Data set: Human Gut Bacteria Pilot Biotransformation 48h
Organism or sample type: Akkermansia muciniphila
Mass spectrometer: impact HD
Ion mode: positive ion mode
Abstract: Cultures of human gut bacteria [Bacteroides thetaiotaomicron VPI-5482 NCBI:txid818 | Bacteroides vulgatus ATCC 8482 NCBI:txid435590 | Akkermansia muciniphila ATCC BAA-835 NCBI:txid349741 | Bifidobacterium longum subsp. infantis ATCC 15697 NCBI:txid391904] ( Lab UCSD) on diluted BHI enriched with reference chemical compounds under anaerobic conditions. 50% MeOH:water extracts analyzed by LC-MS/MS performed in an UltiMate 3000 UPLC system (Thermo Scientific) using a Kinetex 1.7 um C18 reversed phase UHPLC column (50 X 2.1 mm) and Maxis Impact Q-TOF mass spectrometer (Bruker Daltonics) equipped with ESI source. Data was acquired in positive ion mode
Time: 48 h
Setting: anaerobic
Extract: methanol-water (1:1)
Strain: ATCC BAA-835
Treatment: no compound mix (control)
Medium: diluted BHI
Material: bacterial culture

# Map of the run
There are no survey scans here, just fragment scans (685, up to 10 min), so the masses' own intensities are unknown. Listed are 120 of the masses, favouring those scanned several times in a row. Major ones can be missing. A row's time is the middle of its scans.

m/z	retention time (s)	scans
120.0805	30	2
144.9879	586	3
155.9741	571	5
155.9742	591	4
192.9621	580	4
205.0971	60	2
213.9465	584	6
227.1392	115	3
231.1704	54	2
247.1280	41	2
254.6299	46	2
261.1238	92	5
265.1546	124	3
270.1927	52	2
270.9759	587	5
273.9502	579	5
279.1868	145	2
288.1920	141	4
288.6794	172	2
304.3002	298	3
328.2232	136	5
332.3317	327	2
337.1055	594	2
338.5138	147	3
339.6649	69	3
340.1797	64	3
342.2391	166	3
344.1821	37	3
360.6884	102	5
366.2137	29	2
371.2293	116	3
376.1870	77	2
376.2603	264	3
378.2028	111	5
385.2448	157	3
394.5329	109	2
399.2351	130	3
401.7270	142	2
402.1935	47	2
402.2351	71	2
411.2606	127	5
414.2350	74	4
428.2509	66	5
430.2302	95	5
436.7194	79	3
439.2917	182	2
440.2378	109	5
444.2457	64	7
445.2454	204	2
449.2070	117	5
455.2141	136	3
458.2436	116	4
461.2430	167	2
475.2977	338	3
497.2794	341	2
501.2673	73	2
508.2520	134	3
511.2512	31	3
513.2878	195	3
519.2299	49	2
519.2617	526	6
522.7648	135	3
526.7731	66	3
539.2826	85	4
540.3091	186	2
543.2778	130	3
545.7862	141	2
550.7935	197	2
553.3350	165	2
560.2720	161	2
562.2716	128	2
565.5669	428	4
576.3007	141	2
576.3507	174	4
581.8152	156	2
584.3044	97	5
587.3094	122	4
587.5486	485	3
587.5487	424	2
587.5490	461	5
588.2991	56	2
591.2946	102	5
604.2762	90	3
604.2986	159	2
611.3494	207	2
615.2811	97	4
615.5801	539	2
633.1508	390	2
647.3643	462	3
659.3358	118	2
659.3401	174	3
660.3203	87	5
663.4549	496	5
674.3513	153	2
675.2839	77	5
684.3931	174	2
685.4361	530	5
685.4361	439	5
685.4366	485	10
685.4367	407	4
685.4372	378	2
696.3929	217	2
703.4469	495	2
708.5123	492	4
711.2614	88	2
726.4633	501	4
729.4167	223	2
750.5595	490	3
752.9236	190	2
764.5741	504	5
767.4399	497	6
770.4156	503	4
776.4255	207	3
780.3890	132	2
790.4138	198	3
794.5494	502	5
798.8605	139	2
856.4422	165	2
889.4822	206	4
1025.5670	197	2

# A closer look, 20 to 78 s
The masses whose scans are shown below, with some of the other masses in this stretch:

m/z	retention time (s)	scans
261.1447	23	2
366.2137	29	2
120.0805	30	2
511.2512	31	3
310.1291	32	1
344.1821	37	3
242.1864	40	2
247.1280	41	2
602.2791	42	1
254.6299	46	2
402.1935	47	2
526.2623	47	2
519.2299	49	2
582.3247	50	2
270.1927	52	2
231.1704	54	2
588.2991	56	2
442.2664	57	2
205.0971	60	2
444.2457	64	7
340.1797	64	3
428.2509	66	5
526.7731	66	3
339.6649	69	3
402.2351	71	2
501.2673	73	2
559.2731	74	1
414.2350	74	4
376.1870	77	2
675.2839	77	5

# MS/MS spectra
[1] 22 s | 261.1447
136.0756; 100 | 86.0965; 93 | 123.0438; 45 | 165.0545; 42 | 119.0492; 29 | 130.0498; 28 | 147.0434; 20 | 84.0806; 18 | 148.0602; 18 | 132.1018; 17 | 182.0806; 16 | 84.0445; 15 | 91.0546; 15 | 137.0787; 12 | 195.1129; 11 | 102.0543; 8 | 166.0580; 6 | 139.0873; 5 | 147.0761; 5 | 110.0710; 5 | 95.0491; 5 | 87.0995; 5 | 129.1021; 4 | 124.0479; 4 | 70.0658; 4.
Ion C11H21N2O5+, likely [M+H]+ of C11H20N2O5; structure open. (p = 0.98). Likely class: Carboxylic acids and derivatives.
Annotated peaks:
- 84.0445 C4H6NO+
- 84.0806 C5H10N+
- 86.0965 C5H12N+
- 91.0546 C7H7+
- 95.0491 C6H7O+
- 102.0543 C4H8NO2+
- 119.0492 C8H7O+
- 123.0438 C7H7O2+
- 130.0498 C5H8NO3+
- 132.1018 C6H14NO2+
- 136.0756 C8H10NO+
- 139.0873 C7H11N2O+
- 147.0434 C9H7O2+
- 147.0761 C5H11N2O3+
- 148.0602 C5H10NO4+
- 165.0545 C9H9O3+
- 182.0806 C9H12NO3+
- 195.1129 C10H15N2O2+

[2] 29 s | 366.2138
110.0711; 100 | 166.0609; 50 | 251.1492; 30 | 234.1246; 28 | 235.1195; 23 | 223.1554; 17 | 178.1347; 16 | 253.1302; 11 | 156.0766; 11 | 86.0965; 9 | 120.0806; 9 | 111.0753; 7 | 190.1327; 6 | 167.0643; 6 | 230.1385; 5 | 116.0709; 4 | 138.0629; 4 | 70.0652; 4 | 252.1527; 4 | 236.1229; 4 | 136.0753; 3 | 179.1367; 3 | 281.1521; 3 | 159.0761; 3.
Ion C17H28N5O4+, likely [M+H]+ of C17H27N5O4; structure open. (p = 0.99).
Annotated peaks:
- 86.0965 C5H12N+
- 110.0711 C5H8N3+
- 116.0709 C5H10NO2+
- 120.0806 C8H10N+
- 156.0766 C6H10N3O2+
- 166.0609 C7H8N3O2+
- 178.1347 C10H16N3+
- 190.1327 C11H16N3+
- 223.1554 C11H19N4O+
- 235.1195 C11H15N4O2+
- 251.1492 C12H19N4O2+
- 253.1302 C11H17N4O3+
Ranked candidates for C17H27N5O4 [M+H]+:
- CC(C)CC(N)C(=O)NC(Cc1cnc[nH]1)C(=O)N1CCCC1C(=O)O, p=0.47
- CCC(C)C(N)C(=O)NC(Cc1cnc[nH]1)C(=O)N1CCCC1C(=O)O, p=0.11
- not listed, p=0.42

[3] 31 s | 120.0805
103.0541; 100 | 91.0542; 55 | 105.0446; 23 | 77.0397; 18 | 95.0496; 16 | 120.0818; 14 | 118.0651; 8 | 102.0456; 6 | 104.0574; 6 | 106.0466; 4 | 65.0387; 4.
Ion formula C8H10N+; adduct and structure open. Possibly formed in the source. (p = 1.00).
Annotated peaks:
- 77.0397 C6H5+
- 91.0542 C7H7+
- 103.0541 C8H7+
- 120.0818 C8H10N+ precursor

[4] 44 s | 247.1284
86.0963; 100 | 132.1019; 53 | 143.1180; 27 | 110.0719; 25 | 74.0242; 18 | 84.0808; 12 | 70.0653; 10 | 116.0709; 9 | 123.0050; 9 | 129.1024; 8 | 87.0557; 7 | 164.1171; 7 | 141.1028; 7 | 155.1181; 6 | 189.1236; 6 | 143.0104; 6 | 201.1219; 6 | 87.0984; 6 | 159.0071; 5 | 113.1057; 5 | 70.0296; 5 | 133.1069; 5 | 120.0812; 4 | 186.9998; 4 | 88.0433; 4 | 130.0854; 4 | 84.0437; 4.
Ion formula C10H19N2O5+; adduct and structure open. (p = 0.91).
Annotated peaks:
- 70.0296 C3H4NO+
- 70.0653 C4H8N+
- 74.0242 C2H4NO2+
- 84.0808 C5H10N+
- 86.0963 C5H12N+
- 87.0557 C3H7N2O+
- 116.0709 C5H10NO2+
- 120.0812 C8H10N+
- 132.1019 C6H14NO2+
- 141.1028 C7H13N2O+
- 143.1180 C7H15N2O+
- 155.1181 C8H15N2O+
- 189.1236 C8H17N2O3+
- 201.1219 C9H17N2O3+

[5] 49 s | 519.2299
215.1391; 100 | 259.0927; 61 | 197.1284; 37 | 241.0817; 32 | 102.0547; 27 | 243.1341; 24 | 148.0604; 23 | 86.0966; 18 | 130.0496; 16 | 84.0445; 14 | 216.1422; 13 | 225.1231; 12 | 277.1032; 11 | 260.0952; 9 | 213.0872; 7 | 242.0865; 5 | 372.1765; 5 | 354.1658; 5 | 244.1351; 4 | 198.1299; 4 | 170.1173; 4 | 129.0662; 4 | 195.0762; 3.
Ion C21H35N4O11+, likely [M+H]+ of C21H34N4O11; structure open. (p = 0.99).
Annotated peaks:
- 84.0445 C4H6NO+
- 86.0966 C5H12N+
- 102.0547 C4H8NO2+
- 130.0496 C5H8NO3+
- 148.0604 C5H10NO4+
- 197.1284 C10H17N2O2+
- 213.0872 C9H13N2O4+
- 215.1391 C10H19N2O3+
- 225.1231 C11H17N2O3+
- 241.0817 C10H13N2O5+
- 243.1341 C11H19N2O4+
- 259.0927 C10H15N2O6+
- 277.1032 C10H17N2O7+
- 354.1658 C16H24N3O6+
- 372.1765 C16H26N3O7+
Ranked candidates for C21H34N4O11 [M+H]+:
- CC(C)CC(NC(=O)C(N)CCC(=O)O)C(=O)NC(CCC(=O)O)C(=O)NC(CCC(=O)O)C(=O)O (in silico), p=0.15
- not listed, p=0.85

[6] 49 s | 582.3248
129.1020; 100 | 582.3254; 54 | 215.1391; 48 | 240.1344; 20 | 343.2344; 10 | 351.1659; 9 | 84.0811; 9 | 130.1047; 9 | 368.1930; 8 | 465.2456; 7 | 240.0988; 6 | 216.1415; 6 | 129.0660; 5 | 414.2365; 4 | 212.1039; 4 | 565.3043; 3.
Ion C26H44N7O8+, likely [M+H]+ of C26H43N7O8; structure open. (p = 0.98). Likely class: Polypeptides.
Annotated peaks:
- 84.0811 C5H10N+
- 129.0660 C5H9N2O2+
- 215.1391 C10H19N2O3+
- 240.1344 C11H18N3O3+
- 343.2344 C16H31N4O4+
- 351.1659 C16H23N4O5+
- 368.1930 C16H26N5O5+
- 582.3254 C26H44N7O8+ precursor

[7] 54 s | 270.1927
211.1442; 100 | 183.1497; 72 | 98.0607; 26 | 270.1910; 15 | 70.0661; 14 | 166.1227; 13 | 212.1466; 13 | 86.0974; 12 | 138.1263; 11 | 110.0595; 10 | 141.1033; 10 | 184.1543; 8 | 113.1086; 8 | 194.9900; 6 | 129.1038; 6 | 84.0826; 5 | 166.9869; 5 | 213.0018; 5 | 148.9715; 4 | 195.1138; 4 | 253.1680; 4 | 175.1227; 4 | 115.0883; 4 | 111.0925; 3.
Ion C12H24N5O2+, likely [M+H]+ of C12H23N5O2; structure open. (p = 0.96). Likely class: Carboxylic acids and derivatives.
Annotated peaks:
- 70.0661 C4H8N+
- 86.0974 C5H12N+
- 98.0607 C5H8NO+
- 110.0595 C6H8NO+
- 141.1033 C7H13N2O+
- 166.1227 C10H16NO+
- 175.1227 C11H15N2+
- 183.1497 C10H19N2O+
- 195.1138 C10H15N2O2+
- 211.1442 C11H19N2O2+
- 270.1910 C12H24N5O2+ precursor
Ranked candidates for C12H23N5O2 [M+H]+:
- cyclo(L-Leu-Arg), CC(C)CC1NC(=O)C(CCCNC(=N)N)NC1=O, p=0.44
- CCC(C)C1NC(=O)C(CCCNC(=N)N)NC1=O (in silico), p=0.07
- not listed, p=0.49

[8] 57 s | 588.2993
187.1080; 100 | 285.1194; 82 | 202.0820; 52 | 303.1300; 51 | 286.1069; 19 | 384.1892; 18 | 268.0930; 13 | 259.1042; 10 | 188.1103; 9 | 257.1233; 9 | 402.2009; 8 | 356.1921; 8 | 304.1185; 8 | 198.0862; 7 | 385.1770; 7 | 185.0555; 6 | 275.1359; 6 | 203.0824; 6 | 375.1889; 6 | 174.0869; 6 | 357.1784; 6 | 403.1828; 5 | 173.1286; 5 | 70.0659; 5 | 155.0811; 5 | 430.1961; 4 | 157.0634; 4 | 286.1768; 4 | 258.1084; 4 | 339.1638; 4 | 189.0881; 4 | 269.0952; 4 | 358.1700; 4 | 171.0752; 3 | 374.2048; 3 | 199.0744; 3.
Ion C24H42N7O10+, likely [M+H]+ of C24H41N7O10; structure open. (p = 0.93). Likely class: Carboxylic acids and derivatives.
Annotated peaks:
- 70.0659 C4H8N+
- 155.0811 C7H11N2O2+
- 173.1286 C8H17N2O2+
- 174.0869 C6H12N3O3+
- 187.1080 C8H15N2O3+
- 198.0862 C8H12N3O3+
- 203.0824 C11H11N2O2+
- 259.1042 C9H15N4O5+
- 275.1359 C10H19N4O5+
- 357.1784 C15H25N4O6+
- 385.1770 C21H25N2O5+
- 403.1828 C16H27N4O8+

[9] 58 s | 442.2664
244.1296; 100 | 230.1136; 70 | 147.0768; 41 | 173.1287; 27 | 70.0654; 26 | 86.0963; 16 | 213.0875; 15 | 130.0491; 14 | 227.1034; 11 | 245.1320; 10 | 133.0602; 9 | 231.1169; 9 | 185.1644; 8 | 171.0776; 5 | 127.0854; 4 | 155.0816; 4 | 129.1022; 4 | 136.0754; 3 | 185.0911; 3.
Ion C20H36N5O6+, likely [M+H]+ of C20H35N5O6; structure open. (p = 0.92).
Annotated peaks:
- 70.0654 C4H8N+
- 86.0963 C5H12N+
- 130.0491 C5H8NO3+
- 133.0602 C4H9N2O3+
- 147.0768 C5H11N2O3+
- 155.0816 C7H11N2O2+
- 171.0776 C7H11N2O3+
- 173.1287 C8H17N2O2+
- 185.1644 C10H21N2O+
- 213.0875 C9H13N2O4+
- 227.1034 C10H15N2O4+
- 230.1136 C9H16N3O4+
- 244.1296 C10H18N3O4+
Ranked candidates for C20H35N5O6 [M+H]+:
- CCC(C)C(N)C(=O)NC(C(=O)N1CCCC1C(=O)NC(CC(N)=O)C(=O)O)C(C)C (in silico), p=0.08
- CC(C)CC(N)C(=O)NC(C(=O)N1CCCC1C(=O)NC(CC(N)=O)C(=O)O)C(C)C (in silico), p=0.04
- not listed, p=0.88

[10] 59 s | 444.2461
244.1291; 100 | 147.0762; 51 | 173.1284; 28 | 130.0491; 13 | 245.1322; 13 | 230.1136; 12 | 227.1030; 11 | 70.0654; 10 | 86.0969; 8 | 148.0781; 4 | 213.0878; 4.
Ion C19H34N5O7+, likely [M+H]+ of C19H33N5O7; structure open. (p = 0.99).
Annotated peaks:
- 70.0654 C4H8N+
- 86.0969 C5H12N+
- 130.0491 C5H8NO3+
- 147.0762 C5H11N2O3+
- 173.1284 C8H17N2O2+
- 227.1030 C10H15N2O4+
- 230.1136 C9H16N3O4+
- 244.1291 C10H18N3O4+
Ranked candidates for C19H33N5O7 [M+H]+:
- CCC(C)C(NC(=O)C(N)CO)C(=O)N1CCCC1C(=O)NC(CCC(N)=O)C(=O)O (in silico), p=0.13
- CC(C)CC(NC(=O)C(N)CO)C(=O)N1CCCC1C(=O)NC(CCC(N)=O)C(=O)O (in silico), p=0.06
- not listed, p=0.81

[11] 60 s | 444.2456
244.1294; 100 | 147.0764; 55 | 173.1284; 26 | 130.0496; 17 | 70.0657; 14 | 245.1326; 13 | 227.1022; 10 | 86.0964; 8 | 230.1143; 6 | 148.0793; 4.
Ion C19H34N5O7+, likely [M+H]+ of C19H33N5O7; structure open. (p = 0.99).
Annotated peaks:
- 70.0657 C4H8N+
- 86.0964 C5H12N+
- 130.0496 C5H8NO3+
- 147.0764 C5H11N2O3+
- 173.1284 C8H17N2O2+
- 227.1022 C10H15N2O4+
- 230.1143 C9H16N3O4+
- 244.1294 C10H18N3O4+
Ranked candidates for C19H33N5O7 [M+H]+:
- CCC(C)C(NC(=O)C(N)CO)C(=O)N1CCCC1C(=O)NC(CCC(N)=O)C(=O)O (in silico), p=0.13
- CC(C)CC(NC(=O)C(N)CO)C(=O)N1CCCC1C(=O)NC(CCC(N)=O)C(=O)O (in silico), p=0.06
- not listed, p=0.81

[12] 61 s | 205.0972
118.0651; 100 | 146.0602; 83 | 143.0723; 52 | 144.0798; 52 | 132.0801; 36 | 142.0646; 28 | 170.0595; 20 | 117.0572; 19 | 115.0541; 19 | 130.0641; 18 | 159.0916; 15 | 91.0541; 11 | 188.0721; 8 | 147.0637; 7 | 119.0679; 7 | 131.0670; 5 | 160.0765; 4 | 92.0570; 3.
Tryptophan, C11H12N2O2, [M+H]+, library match (level 2). SMILES NC(Cc1c[nH]c2ccccc12)C(=O)O.
Annotated peaks:
- 91.0541 C7H7+
- 115.0541 C9H7+
- 117.0572 C8H7N+•
- 118.0651 C8H8N+
- 130.0641 C9H8N+ indolylmethyl (quinolinium)
- 132.0801 C9H10N+
- 142.0646 C10H8N+
- 143.0723 C10H9N+•
- 144.0798 C10H10N+
- 146.0602 C9H8NO+
- 159.0916 C10H11N2+ tryptophan immonium
- 170.0595 C11H8NO+

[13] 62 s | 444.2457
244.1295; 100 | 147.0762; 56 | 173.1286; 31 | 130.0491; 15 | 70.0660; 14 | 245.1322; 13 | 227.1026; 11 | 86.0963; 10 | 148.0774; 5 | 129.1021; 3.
Ion C19H34N5O7+, likely [M+H]+ of C19H33N5O7; structure open. (p = 0.99).
Annotated peaks:
- 70.0660 C4H8N+
- 86.0963 C5H12N+
- 130.0491 C5H8NO3+
- 147.0762 C5H11N2O3+
- 173.1286 C8H17N2O2+
- 227.1026 C10H15N2O4+
- 244.1295 C10H18N3O4+
Ranked candidates for C19H33N5O7 [M+H]+:
- CCC(C)C(NC(=O)C(N)CO)C(=O)N1CCCC1C(=O)NC(CCC(N)=O)C(=O)O (in silico), p=0.13
- CC(C)CC(NC(=O)C(N)CO)C(=O)N1CCCC1C(=O)NC(CCC(N)=O)C(=O)O (in silico), p=0.06
- not listed, p=0.81

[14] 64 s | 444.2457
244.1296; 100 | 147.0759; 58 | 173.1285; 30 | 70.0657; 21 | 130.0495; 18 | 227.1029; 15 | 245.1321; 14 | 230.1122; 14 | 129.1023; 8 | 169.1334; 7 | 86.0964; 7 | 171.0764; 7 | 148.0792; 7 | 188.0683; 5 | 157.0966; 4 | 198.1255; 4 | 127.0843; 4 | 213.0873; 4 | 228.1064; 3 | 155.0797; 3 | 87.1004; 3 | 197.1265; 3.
Ion C19H34N5O7+, likely [M+H]+ of C19H33N5O7; structure open. (p = 0.96).
Annotated peaks:
- 70.0657 C4H8N+
- 86.0964 C5H12N+
- 130.0495 C5H8NO3+
- 147.0759 C5H11N2O3+
- 157.0966 C7H13N2O2+
- 169.1334 C9H17N2O+
- 171.0764 C7H11N2O3+
- 173.1285 C8H17N2O2+
- 227.1029 C10H15N2O4+
- 230.1122 C9H16N3O4+
- 244.1296 C10H18N3O4+
Ranked candidates for C19H33N5O7 [M+H]+:
- CCC(C)C(NC(=O)C(N)CO)C(=O)N1CCCC1C(=O)NC(CCC(N)=O)C(=O)O (in silico), p=0.13
- CC(C)CC(NC(=O)C(N)CO)C(=O)N1CCCC1C(=O)NC(CCC(N)=O)C(=O)O (in silico), p=0.06
- not listed, p=0.81

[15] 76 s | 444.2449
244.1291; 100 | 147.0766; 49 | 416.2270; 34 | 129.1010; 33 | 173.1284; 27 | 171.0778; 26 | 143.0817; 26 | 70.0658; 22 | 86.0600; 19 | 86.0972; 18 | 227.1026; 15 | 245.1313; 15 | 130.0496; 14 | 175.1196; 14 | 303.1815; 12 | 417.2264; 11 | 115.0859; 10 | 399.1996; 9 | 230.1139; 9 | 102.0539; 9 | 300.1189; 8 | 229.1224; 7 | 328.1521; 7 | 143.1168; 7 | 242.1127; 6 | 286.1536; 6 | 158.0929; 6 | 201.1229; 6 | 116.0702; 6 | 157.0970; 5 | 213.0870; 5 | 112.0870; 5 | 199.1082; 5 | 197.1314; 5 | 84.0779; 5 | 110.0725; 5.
Ion C19H34N5O7+, likely [M+H]+ of C19H33N5O7; structure open. (p = 0.89).
Annotated peaks:
- 70.0658 C4H8N+
- 86.0600 C4H8NO+
- 86.0972 C5H12N+
- 102.0539 C4H8NO2+
- 112.0870 C5H10N3+
- 115.0859 C5H11N2O+
- 116.0702 C5H10NO2+
- 130.0496 C5H8NO3+
- 143.0817 C6H11N2O2+
- 143.1168 C7H15N2O+
- 147.0766 C5H11N2O3+
- 157.0970 C7H13N2O2+
- 158.0929 C6H12N3O2+
- 171.0778 C10H9N3+•
- 173.1284 C8H17N2O2+
- 175.1196 C6H15N4O2+
- 197.1314 C15H17+
- 199.1082 C9H15N2O3+
- 201.1229 C9H17N2O3+
- 213.0870 C9H13N2O4+
- 227.1026 C10H15N2O4+
- 229.1224 C15H17O2+
- 230.1139 C9H16N3O4+
- 242.1127 C10H16N3O4+
- 244.1291 C10H18N3O4+
- 286.1536 C16H20N3O2+
- 300.1189 C12H18N3O6+
- 416.2270 C18H32N4O7+•

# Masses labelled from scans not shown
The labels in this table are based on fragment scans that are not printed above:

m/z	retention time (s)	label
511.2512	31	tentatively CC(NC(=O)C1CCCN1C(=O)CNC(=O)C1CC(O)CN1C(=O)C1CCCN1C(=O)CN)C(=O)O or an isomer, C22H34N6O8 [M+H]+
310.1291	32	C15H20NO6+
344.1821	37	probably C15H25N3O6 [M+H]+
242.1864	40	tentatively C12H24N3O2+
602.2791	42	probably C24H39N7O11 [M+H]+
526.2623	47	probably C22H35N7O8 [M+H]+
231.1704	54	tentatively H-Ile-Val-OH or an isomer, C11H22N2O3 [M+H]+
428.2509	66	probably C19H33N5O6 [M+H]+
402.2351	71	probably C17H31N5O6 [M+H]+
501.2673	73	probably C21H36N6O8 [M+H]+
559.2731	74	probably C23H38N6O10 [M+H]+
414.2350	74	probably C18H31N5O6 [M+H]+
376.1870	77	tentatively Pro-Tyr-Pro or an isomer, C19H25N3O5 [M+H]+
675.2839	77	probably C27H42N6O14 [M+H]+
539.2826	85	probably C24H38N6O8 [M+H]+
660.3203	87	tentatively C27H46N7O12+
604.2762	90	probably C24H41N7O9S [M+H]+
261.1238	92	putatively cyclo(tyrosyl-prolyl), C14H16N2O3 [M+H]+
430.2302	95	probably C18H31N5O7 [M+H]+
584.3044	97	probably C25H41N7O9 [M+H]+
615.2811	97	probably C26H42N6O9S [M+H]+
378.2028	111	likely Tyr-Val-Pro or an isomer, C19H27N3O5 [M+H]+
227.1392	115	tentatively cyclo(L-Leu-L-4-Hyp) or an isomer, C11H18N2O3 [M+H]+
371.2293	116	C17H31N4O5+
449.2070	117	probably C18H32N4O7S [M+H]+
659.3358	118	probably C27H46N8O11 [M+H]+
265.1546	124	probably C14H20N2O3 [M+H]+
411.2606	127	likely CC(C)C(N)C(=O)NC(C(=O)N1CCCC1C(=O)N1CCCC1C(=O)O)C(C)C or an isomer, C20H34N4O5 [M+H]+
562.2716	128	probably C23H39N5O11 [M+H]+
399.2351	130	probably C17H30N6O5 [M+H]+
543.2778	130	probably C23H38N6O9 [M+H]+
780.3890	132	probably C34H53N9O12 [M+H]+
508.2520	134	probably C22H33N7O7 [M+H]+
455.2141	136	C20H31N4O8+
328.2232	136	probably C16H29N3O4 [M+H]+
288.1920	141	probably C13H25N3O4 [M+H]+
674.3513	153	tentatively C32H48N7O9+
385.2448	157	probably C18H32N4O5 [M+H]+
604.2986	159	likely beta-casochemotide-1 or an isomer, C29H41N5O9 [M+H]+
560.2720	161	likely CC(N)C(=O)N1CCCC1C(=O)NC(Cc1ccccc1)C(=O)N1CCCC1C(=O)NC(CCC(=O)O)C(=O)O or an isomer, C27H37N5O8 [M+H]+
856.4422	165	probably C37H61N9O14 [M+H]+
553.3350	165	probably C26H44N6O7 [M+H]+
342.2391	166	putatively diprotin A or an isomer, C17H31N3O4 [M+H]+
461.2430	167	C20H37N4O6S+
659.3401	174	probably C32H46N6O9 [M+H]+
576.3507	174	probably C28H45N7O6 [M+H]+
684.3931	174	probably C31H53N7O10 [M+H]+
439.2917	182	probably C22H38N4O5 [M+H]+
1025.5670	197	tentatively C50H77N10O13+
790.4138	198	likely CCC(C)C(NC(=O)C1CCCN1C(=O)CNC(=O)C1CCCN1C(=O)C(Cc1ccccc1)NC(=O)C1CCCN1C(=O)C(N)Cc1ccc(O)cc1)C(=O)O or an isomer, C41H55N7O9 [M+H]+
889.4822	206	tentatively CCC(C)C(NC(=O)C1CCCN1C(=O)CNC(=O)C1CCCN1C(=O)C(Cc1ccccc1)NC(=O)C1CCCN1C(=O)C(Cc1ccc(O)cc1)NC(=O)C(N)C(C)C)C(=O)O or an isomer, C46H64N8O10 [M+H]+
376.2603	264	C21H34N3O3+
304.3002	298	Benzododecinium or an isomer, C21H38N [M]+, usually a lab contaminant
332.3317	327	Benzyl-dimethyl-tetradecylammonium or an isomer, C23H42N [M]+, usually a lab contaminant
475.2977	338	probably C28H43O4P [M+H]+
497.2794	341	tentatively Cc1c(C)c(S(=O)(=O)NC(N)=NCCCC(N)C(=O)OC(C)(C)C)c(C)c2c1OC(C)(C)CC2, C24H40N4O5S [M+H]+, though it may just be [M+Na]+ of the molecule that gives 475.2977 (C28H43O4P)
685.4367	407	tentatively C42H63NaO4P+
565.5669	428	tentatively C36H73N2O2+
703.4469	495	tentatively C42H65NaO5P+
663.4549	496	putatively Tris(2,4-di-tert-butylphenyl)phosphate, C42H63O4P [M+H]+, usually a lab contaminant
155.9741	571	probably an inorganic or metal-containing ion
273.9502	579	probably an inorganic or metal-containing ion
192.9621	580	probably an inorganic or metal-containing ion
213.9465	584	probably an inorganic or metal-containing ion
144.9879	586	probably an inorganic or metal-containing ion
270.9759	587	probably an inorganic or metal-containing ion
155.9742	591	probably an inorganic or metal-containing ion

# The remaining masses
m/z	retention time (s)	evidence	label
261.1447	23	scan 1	probably C11H20N2O5 [M+H]+
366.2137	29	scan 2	probably C17H27N5O4 [M+H]+
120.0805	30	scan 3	C8H10N+
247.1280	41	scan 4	C10H19N2O5+
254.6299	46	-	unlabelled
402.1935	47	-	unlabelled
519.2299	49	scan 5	probably C21H34N4O11 [M+H]+
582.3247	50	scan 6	probably C26H43N7O8 [M+H]+
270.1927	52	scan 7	probably C12H23N5O2 [M+H]+
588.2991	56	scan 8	probably C24H41N7O10 [M+H]+
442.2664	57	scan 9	probably C20H35N5O6 [M+H]+
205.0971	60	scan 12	putatively Tryptophan, C11H12N2O2 [M+H]+
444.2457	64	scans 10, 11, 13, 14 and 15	probably C19H33N5O7 [M+H]+
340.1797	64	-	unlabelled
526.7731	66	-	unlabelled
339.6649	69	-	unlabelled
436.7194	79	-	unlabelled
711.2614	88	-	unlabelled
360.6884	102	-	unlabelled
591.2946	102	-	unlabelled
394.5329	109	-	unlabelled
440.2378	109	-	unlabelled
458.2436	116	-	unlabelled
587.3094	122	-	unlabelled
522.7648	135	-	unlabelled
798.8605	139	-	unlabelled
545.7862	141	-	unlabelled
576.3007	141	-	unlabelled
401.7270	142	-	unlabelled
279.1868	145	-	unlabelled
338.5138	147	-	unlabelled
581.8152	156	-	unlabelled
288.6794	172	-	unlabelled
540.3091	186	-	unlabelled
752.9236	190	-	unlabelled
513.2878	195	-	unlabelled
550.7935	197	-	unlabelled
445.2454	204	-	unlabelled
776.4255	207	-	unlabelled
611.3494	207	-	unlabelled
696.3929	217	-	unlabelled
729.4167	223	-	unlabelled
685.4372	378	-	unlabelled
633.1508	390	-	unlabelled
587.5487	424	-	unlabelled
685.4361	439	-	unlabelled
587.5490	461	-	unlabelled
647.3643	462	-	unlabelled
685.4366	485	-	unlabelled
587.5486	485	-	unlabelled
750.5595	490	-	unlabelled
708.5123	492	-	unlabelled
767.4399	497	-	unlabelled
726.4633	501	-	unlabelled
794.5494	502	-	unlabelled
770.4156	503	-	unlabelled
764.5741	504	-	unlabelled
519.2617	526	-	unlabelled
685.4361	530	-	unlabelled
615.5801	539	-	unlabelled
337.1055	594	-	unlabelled